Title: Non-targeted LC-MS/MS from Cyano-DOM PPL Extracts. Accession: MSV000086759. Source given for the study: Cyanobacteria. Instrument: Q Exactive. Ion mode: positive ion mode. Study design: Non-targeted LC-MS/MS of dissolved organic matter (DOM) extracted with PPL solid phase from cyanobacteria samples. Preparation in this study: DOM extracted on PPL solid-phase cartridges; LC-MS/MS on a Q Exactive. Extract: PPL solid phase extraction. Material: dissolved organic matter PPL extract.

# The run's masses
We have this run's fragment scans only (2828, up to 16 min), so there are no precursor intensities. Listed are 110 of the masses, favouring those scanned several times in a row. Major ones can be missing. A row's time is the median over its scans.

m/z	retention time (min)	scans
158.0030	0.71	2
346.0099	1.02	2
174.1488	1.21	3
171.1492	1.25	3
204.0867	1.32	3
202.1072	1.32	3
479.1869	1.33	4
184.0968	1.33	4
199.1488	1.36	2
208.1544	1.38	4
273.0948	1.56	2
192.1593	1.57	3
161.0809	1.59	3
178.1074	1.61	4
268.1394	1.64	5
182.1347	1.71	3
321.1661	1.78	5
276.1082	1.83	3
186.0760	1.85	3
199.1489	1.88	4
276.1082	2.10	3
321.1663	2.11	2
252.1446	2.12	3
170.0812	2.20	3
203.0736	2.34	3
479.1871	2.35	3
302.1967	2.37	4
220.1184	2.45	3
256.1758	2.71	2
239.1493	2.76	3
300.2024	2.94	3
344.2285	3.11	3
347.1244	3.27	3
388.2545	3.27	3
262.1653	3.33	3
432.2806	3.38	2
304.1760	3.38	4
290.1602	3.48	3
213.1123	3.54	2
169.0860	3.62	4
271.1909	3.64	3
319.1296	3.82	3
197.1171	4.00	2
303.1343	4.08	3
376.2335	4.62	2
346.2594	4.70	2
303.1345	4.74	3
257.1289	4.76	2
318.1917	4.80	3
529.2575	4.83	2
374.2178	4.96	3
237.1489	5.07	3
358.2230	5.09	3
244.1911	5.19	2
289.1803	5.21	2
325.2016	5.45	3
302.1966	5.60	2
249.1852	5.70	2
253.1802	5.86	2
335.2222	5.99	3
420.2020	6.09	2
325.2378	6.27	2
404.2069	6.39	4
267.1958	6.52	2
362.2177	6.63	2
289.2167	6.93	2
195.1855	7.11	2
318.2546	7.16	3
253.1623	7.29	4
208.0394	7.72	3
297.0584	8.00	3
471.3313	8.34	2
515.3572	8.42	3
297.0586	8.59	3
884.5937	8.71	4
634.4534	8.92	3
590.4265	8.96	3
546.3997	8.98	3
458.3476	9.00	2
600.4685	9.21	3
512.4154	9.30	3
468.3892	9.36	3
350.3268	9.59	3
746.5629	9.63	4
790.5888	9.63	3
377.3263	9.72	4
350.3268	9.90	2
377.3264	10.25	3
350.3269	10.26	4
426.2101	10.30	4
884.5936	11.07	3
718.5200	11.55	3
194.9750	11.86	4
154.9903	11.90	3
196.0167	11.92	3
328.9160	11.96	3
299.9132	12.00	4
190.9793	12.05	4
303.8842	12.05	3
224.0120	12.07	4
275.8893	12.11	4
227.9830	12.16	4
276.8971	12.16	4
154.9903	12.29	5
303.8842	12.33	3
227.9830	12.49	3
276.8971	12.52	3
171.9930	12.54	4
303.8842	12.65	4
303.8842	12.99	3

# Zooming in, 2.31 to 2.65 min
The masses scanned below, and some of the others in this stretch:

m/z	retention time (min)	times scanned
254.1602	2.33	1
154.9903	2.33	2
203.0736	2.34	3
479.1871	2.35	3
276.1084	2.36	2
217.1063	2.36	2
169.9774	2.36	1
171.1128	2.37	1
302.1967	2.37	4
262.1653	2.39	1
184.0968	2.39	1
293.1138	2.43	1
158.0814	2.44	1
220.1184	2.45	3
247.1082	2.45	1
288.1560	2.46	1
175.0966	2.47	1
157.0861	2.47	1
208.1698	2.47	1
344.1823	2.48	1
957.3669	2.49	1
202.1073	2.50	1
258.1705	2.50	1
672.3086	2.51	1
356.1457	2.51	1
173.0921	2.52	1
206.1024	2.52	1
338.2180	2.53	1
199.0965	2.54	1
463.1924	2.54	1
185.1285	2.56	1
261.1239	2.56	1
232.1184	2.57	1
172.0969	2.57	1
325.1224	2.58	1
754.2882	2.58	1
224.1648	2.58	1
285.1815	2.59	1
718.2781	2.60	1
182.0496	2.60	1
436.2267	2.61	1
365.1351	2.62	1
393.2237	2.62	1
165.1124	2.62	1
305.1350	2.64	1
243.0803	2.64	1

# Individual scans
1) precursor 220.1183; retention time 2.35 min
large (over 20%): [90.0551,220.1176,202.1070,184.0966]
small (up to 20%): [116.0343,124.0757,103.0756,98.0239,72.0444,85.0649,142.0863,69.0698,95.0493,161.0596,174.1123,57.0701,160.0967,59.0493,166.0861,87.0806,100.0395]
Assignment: [M+H]+ of pantothenic acid (C9H17NO5); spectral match. CC(C)(CO)C(O)C(=O)NCCC(=O)O.
Assigned peaks:
  57.0701 C4H9+
  59.0493 C3H7O+
  69.0698 C5H9+
  72.0444 C3H6NO+
  85.0649 C5H9O+
  87.0806 C5H11O+
  90.0551 C3H8NO2+
  95.0493 C6H7O+
  98.0239 C4H4NO2+
  100.0395 C4H6NO2+
  103.0756 C5H11O2+ (piece *C(O)C(C)(C)CO)
  116.0343 C4H6NO3+ (piece *C(=O)NCCC(=O)O)
  124.0757 C7H10NO+
  142.0863 C7H12NO2+
  160.0967 C7H14NO3+ (piece *CNC(=O)C(O)C(C)(C)CO)
  166.0861 C9H12NO2+
  174.1123 C8H16NO3+
  184.0966 C9H14NO3+
  202.1070 C9H16NO4+
  220.1176 C9H18NO5+ (precursor)

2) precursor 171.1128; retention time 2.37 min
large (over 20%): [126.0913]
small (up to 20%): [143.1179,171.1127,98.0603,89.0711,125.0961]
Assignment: Ion formula C8H15N2O2+; adduct and structure open.
Assigned peaks:
  98.0603 C5H8NO+
  126.0913 C7H12NO+
  143.1179 C7H15N2O+
  171.1127 C8H15N2O2+ (precursor)
Structure candidates for C8H14N2O2 [M+H]+, most likely first:
  Levetiracetam, CCC(C(N)=O)N1CCCC1=O (10%)
  N-(3-formamidopropyl)but-2-enamide, CC=CC(=O)NCCCNC=O (3%)
  none of these (87%)

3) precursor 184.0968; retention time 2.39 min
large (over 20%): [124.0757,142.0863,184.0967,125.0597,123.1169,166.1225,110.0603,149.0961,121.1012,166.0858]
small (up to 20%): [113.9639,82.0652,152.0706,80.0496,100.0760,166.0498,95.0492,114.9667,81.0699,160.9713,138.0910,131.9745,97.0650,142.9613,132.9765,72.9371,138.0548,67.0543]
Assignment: Ion formula C9H14NO3+; adduct and structure open.
Assigned peaks:
  67.0543 C5H7+
  80.0496 C5H6N+
  81.0699 C6H9+
  82.0652 C5H8N+
  95.0492 C6H7O+
  97.0650 C6H9O+
  100.0760 C5H10NO+
  110.0603 C6H8NO+
  124.0757 C7H10NO+
  125.0597 C7H9O2+
  138.0548 C7H8NO2+
  138.0910 C8H12NO+
  142.0863 C7H12NO2+
  152.0706 C8H10NO2+
  166.0858 C9H12NO2+
  184.0967 C9H14NO3+ (precursor)

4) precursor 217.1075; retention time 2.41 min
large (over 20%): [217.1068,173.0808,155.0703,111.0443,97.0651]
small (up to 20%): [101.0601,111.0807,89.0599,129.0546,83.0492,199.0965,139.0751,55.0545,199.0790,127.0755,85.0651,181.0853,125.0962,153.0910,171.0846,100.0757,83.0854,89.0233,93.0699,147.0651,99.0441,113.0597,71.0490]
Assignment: Ion formula C10H17O5+; adduct and structure open.
Assigned peaks:
  55.0545 C4H7+
  83.0492 C5H7O+
  89.0599 C4H9O2+
  97.0651 C6H9O+
  101.0601 C5H9O2+
  111.0443 C6H7O2+
  111.0807 C7H11O+
  127.0755 C7H11O2+
  129.0546 C6H9O3+
  139.0751 C8H11O2+
  155.0703 C8H11O3+
  173.0808 C8H13O4+
  199.0965 C10H15O4+
  217.1068 C10H17O5+ (precursor)

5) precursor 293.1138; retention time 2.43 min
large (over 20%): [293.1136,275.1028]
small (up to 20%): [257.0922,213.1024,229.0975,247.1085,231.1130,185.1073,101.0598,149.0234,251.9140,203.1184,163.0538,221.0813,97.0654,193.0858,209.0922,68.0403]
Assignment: Ion formula C14H17N2O5+; adduct and structure open.
Assigned peaks:
  101.0598 C5H9O2+
  149.0234 C8H5O3+
  185.1073 C12H13N2+
  203.1184 C12H15N2O+
  213.1024 C13H13N2O+
  229.0975 C13H13N2O2+
  231.1130 C13H15N2O2+
  247.1085 C13H15N2O3+
  257.0922 C14H13N2O3+
  275.1028 C14H15N2O4+
  293.1136 C14H17N2O5+ (precursor)
Structure candidates for C14H16N2O5 [M+H]+, most likely first:
  O=C(O)C1C=CCC2=NC3C(C(=O)O)C=CCC3(O)NC21 (18%)
  CC1=CC(O)(c2ccc[n+]([O-])c2C)C(C(=O)O)=C(C)N1O (4%)
  none of these (78%)

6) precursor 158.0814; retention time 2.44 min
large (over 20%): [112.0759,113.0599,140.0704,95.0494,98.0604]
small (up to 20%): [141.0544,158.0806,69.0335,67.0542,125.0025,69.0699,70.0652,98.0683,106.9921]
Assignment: Ion formula C7H12NO3+; adduct and structure open.
Assigned peaks:
  67.0542 C5H7+
  69.0335 C4H5O+
  69.0699 C5H9+
  70.0652 C4H8N+
  95.0494 C6H7O+
  98.0604 C5H8NO+
  112.0759 C6H10NO+
  113.0599 C6H9O2+
  140.0704 C7H10NO2+
  141.0544 C7H9O3+
  158.0806 C7H12NO3+ (precursor)

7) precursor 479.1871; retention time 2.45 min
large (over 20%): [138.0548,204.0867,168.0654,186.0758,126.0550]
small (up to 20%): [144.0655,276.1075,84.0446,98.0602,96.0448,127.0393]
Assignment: Ion formula C19H31N2O12+; adduct and structure open. Class: Organooxygen compounds.
Assigned peaks:
  84.0446 C4H6NO+
  96.0448 C5H6NO+
  98.0602 C5H8NO+
  126.0550 C6H8NO2+
  138.0548 C7H8NO2+
  144.0655 C6H10NO3+
  168.0654 C8H10NO3+
  186.0758 C8H12NO4+
  204.0867 C8H14NO5+
  276.1075 C11H18NO7+

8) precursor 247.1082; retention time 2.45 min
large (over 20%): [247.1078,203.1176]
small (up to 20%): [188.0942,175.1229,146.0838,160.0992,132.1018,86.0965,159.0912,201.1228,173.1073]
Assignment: C13H15N2O3+; most likely C13H14N2O3 as [M+H]+. No structure assigned.
Assigned peaks:
  146.0838 C9H10N2+•
  175.1229 C11H15N2+
  188.0942 C11H12N2O+•
  203.1176 C12H15N2O+
  247.1078 C13H15N2O3+ (precursor)
Structure candidates for C13H14N2O3 [M+H]+, most likely first:
  CCC1(O)C(=O)OCc2cn3cc(C)nc3cc21 (in silico) (19%)
  none of these (81%)

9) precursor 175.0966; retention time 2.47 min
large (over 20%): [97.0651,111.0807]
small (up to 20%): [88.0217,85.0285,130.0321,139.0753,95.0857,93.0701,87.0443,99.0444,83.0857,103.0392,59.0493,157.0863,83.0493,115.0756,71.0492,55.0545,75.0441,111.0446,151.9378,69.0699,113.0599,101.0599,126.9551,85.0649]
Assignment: Ion formula C8H15O4+; adduct and structure open.
Assigned peaks:
  55.0545 C4H7+
  59.0493 C3H7O+
  71.0492 C4H7O+
  83.0493 C5H7O+
  83.0857 C6H11+
  85.0285 C4H5O2+
  87.0443 C4H7O2+
  93.0701 C7H9+
  95.0857 C7H11+
  97.0651 C6H9O+
  99.0444 C5H7O2+
  103.0392 C4H7O3+
  111.0807 C7H11O+
  115.0756 C6H11O2+
  139.0753 C8H11O2+
  157.0863 C8H13O3+

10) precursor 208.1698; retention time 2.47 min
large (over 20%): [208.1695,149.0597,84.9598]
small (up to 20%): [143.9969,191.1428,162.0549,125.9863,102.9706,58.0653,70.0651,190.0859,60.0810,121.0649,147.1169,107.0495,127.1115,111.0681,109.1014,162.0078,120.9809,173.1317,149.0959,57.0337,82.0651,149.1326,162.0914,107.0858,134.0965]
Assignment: Ion formula probably C13H22NO+. The call may need more than this one scan.

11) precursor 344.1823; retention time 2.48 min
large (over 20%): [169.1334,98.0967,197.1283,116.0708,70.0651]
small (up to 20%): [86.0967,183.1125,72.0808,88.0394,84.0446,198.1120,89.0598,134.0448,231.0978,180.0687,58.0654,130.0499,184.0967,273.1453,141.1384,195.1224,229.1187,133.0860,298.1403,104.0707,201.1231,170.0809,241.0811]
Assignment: C15H26N3O6+; most likely C15H25N3O6 as [M+H]+. No structure assigned.
Assigned peaks:
  70.0651 C4H8N+
  72.0808 C4H10N+
  84.0446 C4H6NO+
  86.0967 C5H12N+
  88.0394 C3H6NO2+
  89.0598 C4H9O2+
  98.0967 C6H12N+
  116.0708 C5H10NO2+
  134.0448 C4H8NO4+
  169.1334 C9H17N2O+
  183.1125 C9H15N2O2+
  197.1283 C10H17N2O2+
  198.1120 C10H16NO3+
  231.0978 C9H15N2O5+

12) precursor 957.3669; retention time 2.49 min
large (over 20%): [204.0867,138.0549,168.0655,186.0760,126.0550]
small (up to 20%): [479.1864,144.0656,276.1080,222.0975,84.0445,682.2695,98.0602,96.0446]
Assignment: Ion formula C38H61N4O24+; adduct and structure open. Class: Organooxygen compounds.
Assigned peaks:
  84.0445 C4H6NO+
  126.0550 C6H8NO2+
  138.0549 C7H8NO2+
  144.0656 C6H10NO3+
  168.0655 C8H10NO3+
  186.0760 C8H12NO4+
  204.0867 C8H14NO5+
  222.0975 C8H16NO6+
  276.1080 C11H18NO7+
Structure candidates, most likely first:
  CC(=O)NC1C(OC2C(CO)OC(OC3C(CO)OC(OC4C5COC(O5)C(NC(C)=O)C4OC(C)C(=O)O)C(NC(C)=O)C3O)C(NC(C)=O)C2OC(C)C(=O)O)OC(CO)C(O)C1O as [M+H]+ (27%)
  opyranose, CC(=O)NC1C(OC2C(CO)OC(OC3C(CO)OC(OC4C(CO)OC(O)C(NC(C)=O)C4OC(C)C(=O)O)C(NC(C)=O)C3O)C(NC(C)=O)C2OC(C)C(=O)O)OC(CO)C(O)C1O as [M+H-H2O]+ (11%)
  CC(=O)NC1C(O)OC(CO)C(OC2OC(CO)C(OC3OC(CO)C(OC4OC(CO)C(O)C(OC(C)C(=O)O)C4NC(C)=O)C(O)C3NC(C)=O)C(OC(C)C(=O)O)C2NC(C)=O)C1O as [M+H-H2O]+ (8%)
  none of these (54%)

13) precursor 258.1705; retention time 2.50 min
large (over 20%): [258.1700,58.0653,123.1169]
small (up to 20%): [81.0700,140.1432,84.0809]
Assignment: C13H24NO4+; most likely C13H23NO4 as [M+H]+. No structure assigned.
Assigned peaks:
  58.0653 C3H8N+
  81.0700 C6H9+
  84.0809 C5H10N+
  123.1169 C9H15+
  140.1432 C9H18N+
  258.1700 C13H24NO4+ (precursor)
Structure candidates for C13H23NO4 [M+H]+, most likely first:
  4-oxo-4-(2,2,6,6-tetramethylpiperidin-4-yl)oxybutanoic acid, CC1(C)CC(OC(=O)CCC(=O)O)CC(C)(C)N1 (39%)
  COC(=O)CC(=O)OC1CC(C)(C)NC(C)(C)C1 (7%)
  none of these (54%)

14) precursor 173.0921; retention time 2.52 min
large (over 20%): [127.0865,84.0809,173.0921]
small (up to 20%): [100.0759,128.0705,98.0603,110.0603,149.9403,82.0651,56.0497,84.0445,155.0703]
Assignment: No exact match. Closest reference: N2-Formyl Lysine, NCCCCC(N=CO)C(=O)O ([M+H]+ 175.1077), shifted by -2.0157 (-H2). Formula C7H12N2O3, [M+H]+. The scaffold is a hypothesis.
Assigned peaks:
  82.0651 C5H8N+
  84.0809 C5H10N+
  100.0759 C5H10NO+
  110.0603 C6H8NO+
  127.0865 C6H11N2O+
  128.0705 C6H10NO2+
  173.0921 C7H13N2O3+ (precursor)

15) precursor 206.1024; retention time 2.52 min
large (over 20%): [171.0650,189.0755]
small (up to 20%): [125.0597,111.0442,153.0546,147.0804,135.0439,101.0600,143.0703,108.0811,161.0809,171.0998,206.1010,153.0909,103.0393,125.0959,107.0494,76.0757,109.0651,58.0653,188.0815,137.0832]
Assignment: C8H16NO5+; most likely C8H12O5 as [M+NH4]+. No structure assigned.
Assigned peaks:
  101.0600 C5H9O2+
  111.0442 C6H7O2+
  125.0597 C7H9O2+
  135.0439 C8H7O2+
  143.0703 C7H11O3+
  153.0546 C8H9O3+
  171.0650 C8H11O4+
  189.0755 C8H13O5+
  206.1010 C8H16NO5+ (precursor)

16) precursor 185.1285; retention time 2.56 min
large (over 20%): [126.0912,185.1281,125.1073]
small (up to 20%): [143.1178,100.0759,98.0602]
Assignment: Ion formula C9H17N2O2+; adduct and structure open. Class: Pyrrolidines.
Assigned peaks:
  98.0602 C5H8NO+
  100.0759 C5H10NO+
  125.1073 C7H13N2+
  126.0912 C7H12NO+
  143.1178 C7H15N2O+
  185.1281 C9H17N2O2+ (precursor)

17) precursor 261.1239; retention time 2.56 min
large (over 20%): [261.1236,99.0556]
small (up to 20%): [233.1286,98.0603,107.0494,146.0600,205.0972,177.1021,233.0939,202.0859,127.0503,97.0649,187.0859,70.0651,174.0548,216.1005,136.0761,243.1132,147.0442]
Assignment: Ion formula C14H17N2O3+; adduct and structure open.
Assigned peaks:
  97.0649 C6H9O+
  98.0603 C5H8NO+
  99.0556 C4H7N2O+
  107.0494 C7H7O+
  127.0503 C5H7N2O2+
  146.0600 C9H8NO+
  177.1021 C10H13N2O+
  202.0859 C12H12NO2+
  205.0972 C11H13N2O2+
  233.1286 C13H17N2O2+
  261.1236 C14H17N2O3+ (precursor)

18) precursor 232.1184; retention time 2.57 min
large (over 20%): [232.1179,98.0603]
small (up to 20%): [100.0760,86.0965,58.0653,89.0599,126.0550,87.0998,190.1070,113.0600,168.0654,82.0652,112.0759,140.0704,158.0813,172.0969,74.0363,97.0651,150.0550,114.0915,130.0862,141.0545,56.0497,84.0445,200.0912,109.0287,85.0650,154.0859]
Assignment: Ion formula C10H18NO5+; adduct and structure open.
Assigned peaks:
  56.0497 C3H6N+
  58.0653 C3H8N+
  82.0652 C5H8N+
  84.0445 C4H6NO+
  85.0650 C5H9O+
  86.0965 C5H12N+
  89.0599 C4H9O2+
  97.0651 C6H9O+
  98.0603 C5H8NO+
  100.0760 C5H10NO+
  109.0287 C6H5O2+
  112.0759 C6H10NO+
  113.0600 C6H9O2+
  114.0915 C6H12NO+
  126.0550 C6H8NO2+
  130.0862 C6H12NO2+
  140.0704 C7H10NO2+
  141.0545 C7H9O3+
  150.0550 C8H8NO2+
  154.0859 C8H12NO2+
  158.0813 C7H12NO3+
  168.0654 C8H10NO3+
  172.0969 C8H14NO3+
  190.1070 C8H16NO4+
  200.0912 C9H14NO4+
  232.1179 C10H18NO5+ (precursor)

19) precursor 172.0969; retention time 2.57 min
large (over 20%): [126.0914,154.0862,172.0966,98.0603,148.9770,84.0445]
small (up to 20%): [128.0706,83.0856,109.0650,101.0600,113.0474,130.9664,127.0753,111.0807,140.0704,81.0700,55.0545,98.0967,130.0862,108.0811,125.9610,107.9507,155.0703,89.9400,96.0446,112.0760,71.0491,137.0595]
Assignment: Ion formula probably C8H14NO3+.
Assigned peaks:
  55.0545 C4H7+
  81.0700 C6H9+
  83.0856 C6H11+
  84.0445 C4H6NO+
  98.0603 C5H8NO+
  98.0967 C6H12N+
  101.0600 C5H9O2+
  108.0811 C7H10N+
  109.0650 C7H9O+
  111.0807 C7H11O+
  126.0914 C7H12NO+
  127.0753 C7H11O2+
  128.0706 C6H10NO2+
  130.0862 C6H12NO2+
  140.0704 C7H10NO2+
  154.0862 C8H12NO2+
  155.0703 C8H11O3+
  172.0966 C8H14NO3+ (precursor)

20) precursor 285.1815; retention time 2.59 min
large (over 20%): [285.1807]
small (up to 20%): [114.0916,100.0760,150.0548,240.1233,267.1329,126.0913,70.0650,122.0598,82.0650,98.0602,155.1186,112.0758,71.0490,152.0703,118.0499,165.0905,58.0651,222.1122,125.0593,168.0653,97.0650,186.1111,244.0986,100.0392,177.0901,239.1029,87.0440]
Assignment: Losses from the precursor: C2H7N to 240.1233. Fragments with one fitting formula: 155.1186 C8H15N2O+, 118.0499 C4H8NO3+, 114.0916 C6H12NO+, 112.0758 C6H10NO+, 100.0760 C5H10NO+, 100.0392 C4H6NO2+, 98.0602 C5H8NO+, 97.0650 C6H9O+, 87.0440 C4H7O2+, 82.0650 C5H8N+, 70.0650 C4H8N+, 58.0651 C3H8N+. Formula: undetermined. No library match.

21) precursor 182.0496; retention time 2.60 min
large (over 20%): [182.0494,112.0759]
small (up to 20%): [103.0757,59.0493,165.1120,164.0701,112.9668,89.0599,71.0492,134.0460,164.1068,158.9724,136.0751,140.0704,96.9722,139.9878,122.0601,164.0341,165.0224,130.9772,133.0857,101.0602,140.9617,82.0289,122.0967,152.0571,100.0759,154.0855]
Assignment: Ion formula probably C6H8N5S+. The call may need more than this one scan.

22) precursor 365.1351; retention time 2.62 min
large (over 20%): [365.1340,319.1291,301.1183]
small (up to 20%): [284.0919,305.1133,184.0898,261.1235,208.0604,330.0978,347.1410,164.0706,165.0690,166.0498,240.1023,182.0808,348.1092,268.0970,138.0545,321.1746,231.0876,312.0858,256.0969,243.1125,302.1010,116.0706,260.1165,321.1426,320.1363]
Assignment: C17H21N2O7+; most likely C17H20N2O7 as [M+H]+. No structure assigned.
Assigned peaks:
  138.0545 C7H8NO2+
  164.0706 C9H10NO2+
  165.0690 C13H9+
  166.0498 C8H8NO3+
  182.0808 C9H12NO3+
  208.0604 C10H10NO4+
  231.0876 C10H15O6+
  240.1023 C15H14NO2+
  243.1125 C14H15N2O2+
  256.0969 C15H14NO3+
  261.1235 C14H17N2O3+
  268.0970 C16H14NO3+
  284.0919 C16H14NO4+
  301.1183 C16H17N2O4+
  305.1133 C15H17N2O5+
  312.0858 C17H14NO5+
  319.1291 C16H19N2O5+
  330.0978 C17H16NO6+
  348.1092 C17H18NO7+
  365.1340 C17H21N2O7+ (precursor)

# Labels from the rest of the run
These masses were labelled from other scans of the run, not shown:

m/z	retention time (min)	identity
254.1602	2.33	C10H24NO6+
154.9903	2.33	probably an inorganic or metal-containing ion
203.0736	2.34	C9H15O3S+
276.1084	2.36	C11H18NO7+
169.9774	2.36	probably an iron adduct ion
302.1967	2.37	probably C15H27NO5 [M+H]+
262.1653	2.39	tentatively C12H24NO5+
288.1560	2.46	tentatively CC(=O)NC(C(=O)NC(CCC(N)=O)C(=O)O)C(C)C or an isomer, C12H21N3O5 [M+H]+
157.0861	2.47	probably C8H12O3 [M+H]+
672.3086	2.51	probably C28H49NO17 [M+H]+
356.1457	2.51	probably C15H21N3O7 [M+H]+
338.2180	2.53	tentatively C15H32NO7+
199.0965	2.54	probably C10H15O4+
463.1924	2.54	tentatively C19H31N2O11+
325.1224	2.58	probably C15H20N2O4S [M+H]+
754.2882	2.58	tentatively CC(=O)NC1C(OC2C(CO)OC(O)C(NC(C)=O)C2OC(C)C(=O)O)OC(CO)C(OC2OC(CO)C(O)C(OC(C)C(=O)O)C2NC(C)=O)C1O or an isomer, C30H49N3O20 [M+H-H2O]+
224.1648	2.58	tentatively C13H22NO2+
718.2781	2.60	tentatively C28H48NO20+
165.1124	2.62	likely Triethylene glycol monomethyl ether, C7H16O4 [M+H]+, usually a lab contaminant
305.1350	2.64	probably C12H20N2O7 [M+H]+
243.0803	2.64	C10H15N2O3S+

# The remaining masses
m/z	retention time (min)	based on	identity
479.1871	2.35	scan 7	C19H31N2O12+
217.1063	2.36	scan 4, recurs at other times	C10H17O5+ (perhaps background, or a peak's tail)
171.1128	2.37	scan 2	C8H15N2O2+
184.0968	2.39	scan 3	C9H14NO3+
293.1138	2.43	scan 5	C14H17N2O5+
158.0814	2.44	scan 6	C7H12NO3+
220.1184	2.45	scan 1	putatively pantothenic acid, C9H17NO5 [M+H]+
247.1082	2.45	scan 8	probably C13H14N2O3 [M+H]+
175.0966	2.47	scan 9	C8H15O4+
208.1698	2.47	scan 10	tentatively C13H22NO+
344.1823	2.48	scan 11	probably C15H25N3O6 [M+H]+
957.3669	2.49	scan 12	C38H61N4O24+
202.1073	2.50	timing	probably [M+H-H2O]+ of the molecule that gives 220.1184 (putatively pantothenic acid)
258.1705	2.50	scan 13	probably C13H23NO4 [M+H]+
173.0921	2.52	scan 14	probably C7H12N2O3 [M+H]+
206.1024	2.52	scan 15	probably C8H12O5 [M+NH4]+
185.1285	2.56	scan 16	C9H17N2O2+
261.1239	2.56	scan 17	C14H17N2O3+
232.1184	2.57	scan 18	C10H18NO5+
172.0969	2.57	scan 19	tentatively C8H14NO3+, in a PEG-type series, so probably a contaminant
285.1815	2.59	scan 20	unlabelled
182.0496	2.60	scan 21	tentatively C6H8N5S+
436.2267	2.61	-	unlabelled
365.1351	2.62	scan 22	probably C17H20N2O7 [M+H]+
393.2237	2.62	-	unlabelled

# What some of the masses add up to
- At 2.45 min, 2 masses probably come from one molecule, putatively pantothenic acid (C9H17NO5): 220.1184 [M+H]+ and 202.1073 [M+H-H2O]+.